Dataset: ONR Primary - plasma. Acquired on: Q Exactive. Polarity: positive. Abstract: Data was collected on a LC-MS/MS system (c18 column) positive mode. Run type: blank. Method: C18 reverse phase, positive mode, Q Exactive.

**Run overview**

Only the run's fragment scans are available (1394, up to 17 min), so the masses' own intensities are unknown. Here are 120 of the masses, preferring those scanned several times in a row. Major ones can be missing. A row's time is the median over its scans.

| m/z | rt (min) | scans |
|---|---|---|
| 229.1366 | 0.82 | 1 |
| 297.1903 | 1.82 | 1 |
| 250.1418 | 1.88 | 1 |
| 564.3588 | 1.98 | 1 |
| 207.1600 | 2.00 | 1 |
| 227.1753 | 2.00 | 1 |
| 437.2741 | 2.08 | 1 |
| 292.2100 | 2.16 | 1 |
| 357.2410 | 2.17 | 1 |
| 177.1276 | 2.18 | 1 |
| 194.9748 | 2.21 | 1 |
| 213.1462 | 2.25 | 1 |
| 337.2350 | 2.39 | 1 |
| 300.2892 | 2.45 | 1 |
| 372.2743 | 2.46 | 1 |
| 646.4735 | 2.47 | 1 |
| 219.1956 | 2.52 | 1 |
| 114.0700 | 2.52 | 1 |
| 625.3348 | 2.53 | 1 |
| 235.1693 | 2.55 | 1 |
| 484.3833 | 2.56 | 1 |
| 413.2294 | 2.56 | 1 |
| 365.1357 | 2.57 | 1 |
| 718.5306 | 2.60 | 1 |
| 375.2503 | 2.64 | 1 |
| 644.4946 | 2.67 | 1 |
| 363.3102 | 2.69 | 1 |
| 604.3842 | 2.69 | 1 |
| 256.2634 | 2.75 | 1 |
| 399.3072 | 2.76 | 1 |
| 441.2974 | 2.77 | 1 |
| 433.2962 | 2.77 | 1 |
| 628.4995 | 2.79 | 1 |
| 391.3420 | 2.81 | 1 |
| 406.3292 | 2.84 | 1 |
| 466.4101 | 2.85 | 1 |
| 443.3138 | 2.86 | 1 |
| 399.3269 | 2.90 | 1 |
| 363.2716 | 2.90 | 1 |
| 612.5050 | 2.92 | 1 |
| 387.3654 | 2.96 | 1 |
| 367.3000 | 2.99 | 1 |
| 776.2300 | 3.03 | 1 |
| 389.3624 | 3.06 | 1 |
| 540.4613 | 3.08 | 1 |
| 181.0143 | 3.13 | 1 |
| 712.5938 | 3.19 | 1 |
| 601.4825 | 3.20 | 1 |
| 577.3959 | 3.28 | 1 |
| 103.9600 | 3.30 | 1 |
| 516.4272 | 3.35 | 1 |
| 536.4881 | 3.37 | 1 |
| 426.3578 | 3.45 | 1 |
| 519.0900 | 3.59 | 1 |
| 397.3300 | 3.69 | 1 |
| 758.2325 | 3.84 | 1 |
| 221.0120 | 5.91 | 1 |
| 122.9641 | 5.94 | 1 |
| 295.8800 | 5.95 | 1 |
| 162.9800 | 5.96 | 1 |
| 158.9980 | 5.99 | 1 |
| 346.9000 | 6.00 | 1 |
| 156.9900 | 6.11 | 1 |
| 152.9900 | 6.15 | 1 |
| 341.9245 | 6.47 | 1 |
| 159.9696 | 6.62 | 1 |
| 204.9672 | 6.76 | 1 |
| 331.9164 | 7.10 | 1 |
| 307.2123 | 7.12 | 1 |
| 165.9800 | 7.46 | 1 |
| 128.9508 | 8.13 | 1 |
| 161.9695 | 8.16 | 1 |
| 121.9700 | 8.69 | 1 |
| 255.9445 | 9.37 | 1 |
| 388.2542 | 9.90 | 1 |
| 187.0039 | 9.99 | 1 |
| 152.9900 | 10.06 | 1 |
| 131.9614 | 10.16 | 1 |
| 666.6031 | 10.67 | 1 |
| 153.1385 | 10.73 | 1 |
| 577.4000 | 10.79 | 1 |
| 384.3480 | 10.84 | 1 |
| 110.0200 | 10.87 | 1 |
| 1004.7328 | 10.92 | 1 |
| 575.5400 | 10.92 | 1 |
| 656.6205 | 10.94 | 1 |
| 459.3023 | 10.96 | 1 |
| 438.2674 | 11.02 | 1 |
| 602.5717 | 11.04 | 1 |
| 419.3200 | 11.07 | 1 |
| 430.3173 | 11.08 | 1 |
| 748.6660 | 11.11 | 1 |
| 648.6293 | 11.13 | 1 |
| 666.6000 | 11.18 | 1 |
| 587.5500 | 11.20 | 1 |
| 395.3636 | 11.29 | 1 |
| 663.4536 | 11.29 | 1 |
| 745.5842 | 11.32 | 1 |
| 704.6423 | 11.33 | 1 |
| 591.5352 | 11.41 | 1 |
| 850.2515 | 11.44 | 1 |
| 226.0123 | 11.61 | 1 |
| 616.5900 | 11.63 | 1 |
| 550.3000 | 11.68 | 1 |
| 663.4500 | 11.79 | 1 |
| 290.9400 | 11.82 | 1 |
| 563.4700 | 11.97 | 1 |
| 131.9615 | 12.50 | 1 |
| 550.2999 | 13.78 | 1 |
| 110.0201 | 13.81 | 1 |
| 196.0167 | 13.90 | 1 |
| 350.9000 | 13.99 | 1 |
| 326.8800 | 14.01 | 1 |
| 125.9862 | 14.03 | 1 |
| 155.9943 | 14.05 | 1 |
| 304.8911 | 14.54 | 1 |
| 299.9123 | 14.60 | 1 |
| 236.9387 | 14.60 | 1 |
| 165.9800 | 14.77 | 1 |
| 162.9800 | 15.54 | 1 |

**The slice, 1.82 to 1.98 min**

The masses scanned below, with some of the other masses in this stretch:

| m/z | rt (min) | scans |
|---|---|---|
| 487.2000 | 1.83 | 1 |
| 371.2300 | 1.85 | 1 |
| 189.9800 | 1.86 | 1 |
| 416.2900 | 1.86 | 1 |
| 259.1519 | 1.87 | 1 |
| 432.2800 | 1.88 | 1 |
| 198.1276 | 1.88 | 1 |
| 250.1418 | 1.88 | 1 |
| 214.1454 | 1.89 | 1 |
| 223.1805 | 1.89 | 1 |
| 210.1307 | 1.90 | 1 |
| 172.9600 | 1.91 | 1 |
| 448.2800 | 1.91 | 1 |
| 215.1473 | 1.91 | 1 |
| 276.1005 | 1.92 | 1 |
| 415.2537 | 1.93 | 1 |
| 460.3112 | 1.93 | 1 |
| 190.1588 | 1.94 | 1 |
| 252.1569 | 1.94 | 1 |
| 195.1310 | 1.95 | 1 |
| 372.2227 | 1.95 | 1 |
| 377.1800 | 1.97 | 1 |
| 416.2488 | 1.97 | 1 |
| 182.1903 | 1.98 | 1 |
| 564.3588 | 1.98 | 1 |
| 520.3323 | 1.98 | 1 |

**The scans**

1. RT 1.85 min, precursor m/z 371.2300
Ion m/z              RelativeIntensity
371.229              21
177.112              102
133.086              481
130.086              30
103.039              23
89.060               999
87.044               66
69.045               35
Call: By mass alone: 133.086 C6H13O3+, 89.060 C4H9O2+, 87.044 C4H7O2+.

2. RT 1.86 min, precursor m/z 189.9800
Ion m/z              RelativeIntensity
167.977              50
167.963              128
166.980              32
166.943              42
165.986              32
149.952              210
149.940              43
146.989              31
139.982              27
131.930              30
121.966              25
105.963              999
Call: Reads as inorganic or metal-containing ion. Estimated probability 0.80.

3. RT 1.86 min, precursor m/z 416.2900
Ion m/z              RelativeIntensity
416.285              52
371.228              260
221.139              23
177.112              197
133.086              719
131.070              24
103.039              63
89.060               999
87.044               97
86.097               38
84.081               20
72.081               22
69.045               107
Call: By mass alone: 133.086 C6H13O3+, 103.039 C4H7O3+, 89.060 C4H9O2+, 87.044 C4H7O2+, 69.045 C3H5N2+.

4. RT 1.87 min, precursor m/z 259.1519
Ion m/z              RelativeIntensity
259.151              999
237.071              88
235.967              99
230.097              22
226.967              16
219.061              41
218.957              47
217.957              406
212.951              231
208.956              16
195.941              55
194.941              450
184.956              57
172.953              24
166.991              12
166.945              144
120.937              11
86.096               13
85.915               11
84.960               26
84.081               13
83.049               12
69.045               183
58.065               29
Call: By mass alone: 69.045 C3H5N2+, 58.065 C3H8N+.

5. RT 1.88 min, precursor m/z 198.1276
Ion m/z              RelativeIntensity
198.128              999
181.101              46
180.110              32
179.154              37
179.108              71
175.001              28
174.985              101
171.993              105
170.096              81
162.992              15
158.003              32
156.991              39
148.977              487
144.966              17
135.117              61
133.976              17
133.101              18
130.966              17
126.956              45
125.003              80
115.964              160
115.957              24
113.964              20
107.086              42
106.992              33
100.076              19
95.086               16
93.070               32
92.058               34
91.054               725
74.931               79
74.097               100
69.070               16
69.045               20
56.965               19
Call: Ion formula C14H16N+; adduct and structure open.

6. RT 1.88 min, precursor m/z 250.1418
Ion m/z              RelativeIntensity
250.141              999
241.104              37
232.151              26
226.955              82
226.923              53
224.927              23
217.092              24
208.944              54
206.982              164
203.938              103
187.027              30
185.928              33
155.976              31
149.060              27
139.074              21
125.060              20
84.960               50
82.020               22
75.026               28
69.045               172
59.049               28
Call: By mass alone: 125.060 C7H9O2+, 69.045 C3H5N2+, 59.049 C3H7O+.

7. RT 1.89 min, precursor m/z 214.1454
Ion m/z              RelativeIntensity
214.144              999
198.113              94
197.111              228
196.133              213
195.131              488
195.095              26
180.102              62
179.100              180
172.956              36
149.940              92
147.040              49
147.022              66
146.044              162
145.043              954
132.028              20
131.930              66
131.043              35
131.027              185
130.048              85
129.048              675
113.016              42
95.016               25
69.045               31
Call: Tentative composition C11H20NO3+.

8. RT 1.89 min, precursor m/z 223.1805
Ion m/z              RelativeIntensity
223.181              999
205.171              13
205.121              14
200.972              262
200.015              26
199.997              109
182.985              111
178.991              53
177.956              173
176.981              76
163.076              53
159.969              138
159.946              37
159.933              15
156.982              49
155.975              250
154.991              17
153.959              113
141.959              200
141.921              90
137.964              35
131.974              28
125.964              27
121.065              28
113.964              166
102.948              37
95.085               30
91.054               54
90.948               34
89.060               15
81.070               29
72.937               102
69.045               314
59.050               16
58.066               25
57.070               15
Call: Tentative composition C13H23N2O+. The call may need more than this one scan. Some main peaks are unassigned, so the spectrum may be mixed.

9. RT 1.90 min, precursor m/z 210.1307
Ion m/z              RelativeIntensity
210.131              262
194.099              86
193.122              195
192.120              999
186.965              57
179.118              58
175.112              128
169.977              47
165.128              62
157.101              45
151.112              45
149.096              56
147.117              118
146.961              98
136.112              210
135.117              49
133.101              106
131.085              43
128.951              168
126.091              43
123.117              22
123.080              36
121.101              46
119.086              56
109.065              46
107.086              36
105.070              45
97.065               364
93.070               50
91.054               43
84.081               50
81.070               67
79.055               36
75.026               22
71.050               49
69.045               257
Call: Losses from the precursor: H2O to 192.120. By mass alone: 147.117 C11H15+, 136.112 C9H14N+, 133.101 C10H13+, 119.086 C9H11+, 81.070 C6H9+.

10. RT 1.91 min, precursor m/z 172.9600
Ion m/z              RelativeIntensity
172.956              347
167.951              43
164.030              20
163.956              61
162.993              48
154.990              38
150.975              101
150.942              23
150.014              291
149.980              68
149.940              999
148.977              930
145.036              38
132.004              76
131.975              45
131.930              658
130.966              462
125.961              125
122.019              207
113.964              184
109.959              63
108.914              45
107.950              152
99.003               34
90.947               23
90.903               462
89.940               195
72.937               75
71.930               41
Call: Reads as inorganic or metal-containing ion. Estimated probability 0.80.

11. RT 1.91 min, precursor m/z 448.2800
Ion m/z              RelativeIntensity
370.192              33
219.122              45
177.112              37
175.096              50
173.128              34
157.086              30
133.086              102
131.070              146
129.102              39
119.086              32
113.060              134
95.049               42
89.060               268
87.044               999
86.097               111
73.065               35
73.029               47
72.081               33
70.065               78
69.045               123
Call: Formula candidates: C24H38N3O5+, score 0.64. Top candidate: [M+H]+ of C24H37N3O5. Assuming C24H38N3O5+: fragments: 219.122 C10H19O5+, 175.096 C8H15O4+, 131.070 C6H11O3+, 113.060 C6H9O2+, 95.049 C6H7O+, 87.044 C4H7O2+, 86.097 C5H12N+, 73.029 C3H5O2+, 70.065 C4H8N+, 69.045 C3H5N2+.

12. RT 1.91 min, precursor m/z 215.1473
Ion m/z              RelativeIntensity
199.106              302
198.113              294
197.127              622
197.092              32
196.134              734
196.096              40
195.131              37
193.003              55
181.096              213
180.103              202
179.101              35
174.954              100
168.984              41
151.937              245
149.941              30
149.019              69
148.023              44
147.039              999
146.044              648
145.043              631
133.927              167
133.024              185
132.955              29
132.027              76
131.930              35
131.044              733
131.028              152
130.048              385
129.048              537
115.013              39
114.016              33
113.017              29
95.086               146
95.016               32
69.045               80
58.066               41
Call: By mass alone: 95.086 C7H11+.

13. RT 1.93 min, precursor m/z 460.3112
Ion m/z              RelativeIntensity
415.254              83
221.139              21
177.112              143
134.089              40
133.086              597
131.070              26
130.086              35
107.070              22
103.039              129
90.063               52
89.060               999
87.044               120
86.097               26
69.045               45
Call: Tentatively PEG-10EO, CCOCCOCCOCCOCCOCCOCCOCCOCCOCCO (C20H42O10, [M+NH4]+). Estimated probability 0.54. Class: Organooxygen compounds.
Annotated peaks:
87.044: C4H7O2+
89.060: C4H9O2+
103.039: C4H7O3+
133.086: C6H13O3+
177.112: C8H17O4+
415.254: C18H39O10+ loss of C2H7N
Ranked candidates for C20H42O10 [M+NH4]+:
0.54 PEG-10EO, CCOCCOCCOCCOCCOCCOCCOCCOCCOCCO
0.46 none of these

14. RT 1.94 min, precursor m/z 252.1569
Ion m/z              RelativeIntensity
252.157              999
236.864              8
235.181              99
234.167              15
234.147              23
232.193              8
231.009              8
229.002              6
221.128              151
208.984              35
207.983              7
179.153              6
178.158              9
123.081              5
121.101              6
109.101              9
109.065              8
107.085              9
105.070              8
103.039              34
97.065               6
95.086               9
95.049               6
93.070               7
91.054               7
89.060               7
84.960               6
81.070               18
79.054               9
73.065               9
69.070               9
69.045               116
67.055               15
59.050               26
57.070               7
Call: Losses from the precursor: H2O to 234.147. By mass alone: 109.101 C8H13+, 103.039 C4H7O3+, 95.086 C7H11+, 81.070 C6H9+, 73.065 C4H9O+, 69.070 C5H9+, 67.055 C5H7+, 59.050 C3H7O+.

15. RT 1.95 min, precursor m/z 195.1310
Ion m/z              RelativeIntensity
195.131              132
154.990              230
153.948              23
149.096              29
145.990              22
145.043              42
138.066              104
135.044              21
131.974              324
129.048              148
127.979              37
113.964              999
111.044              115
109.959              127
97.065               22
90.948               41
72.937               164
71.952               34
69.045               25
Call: No confident match or formula.

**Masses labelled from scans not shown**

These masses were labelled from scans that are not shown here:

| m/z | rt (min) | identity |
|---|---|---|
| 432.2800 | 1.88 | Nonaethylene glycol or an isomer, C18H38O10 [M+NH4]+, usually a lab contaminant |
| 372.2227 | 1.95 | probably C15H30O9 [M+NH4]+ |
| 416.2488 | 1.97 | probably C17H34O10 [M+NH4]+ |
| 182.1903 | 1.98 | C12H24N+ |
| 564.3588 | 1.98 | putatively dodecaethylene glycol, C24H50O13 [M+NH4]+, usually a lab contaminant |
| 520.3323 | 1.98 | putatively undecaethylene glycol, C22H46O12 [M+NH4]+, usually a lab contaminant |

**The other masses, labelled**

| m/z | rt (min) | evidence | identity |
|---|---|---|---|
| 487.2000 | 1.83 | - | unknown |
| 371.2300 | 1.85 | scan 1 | unknown |
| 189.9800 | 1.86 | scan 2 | probably an inorganic or metal-containing ion |
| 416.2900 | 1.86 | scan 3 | unknown |
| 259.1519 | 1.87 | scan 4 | unknown |
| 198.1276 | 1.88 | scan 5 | probably C14H16N+ |
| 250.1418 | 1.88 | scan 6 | unknown |
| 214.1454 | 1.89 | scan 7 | tentatively C11H20NO3+ |
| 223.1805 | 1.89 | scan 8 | tentatively C13H23N2O+ (the spectrum may be mixed) |
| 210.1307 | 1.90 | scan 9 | unknown |
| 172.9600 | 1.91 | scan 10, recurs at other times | probably an inorganic or metal-containing ion (perhaps background, or a peak's tail) |
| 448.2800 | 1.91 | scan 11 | unknown |
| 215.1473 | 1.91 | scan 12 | unknown |
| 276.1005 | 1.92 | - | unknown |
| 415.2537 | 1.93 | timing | probably [M+H]+ of the molecule that gives 432.2800 (Nonaethylene glycol or an isomer), usually a lab contaminant |
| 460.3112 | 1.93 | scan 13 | tentatively PEG-10EO, C20H42O10 [M+NH4]+, usually a lab contaminant |
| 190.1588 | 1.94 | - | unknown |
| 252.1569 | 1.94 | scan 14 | unknown |
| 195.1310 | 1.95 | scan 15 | unknown |
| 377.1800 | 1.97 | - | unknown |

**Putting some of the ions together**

- At 1.88 min, 2 masses probably come from one molecule, Nonaethylene glycol or an isomer (C18H38O10), usually a lab contaminant: 432.2800 [M+NH4]+ and 415.2537 [M+H]+.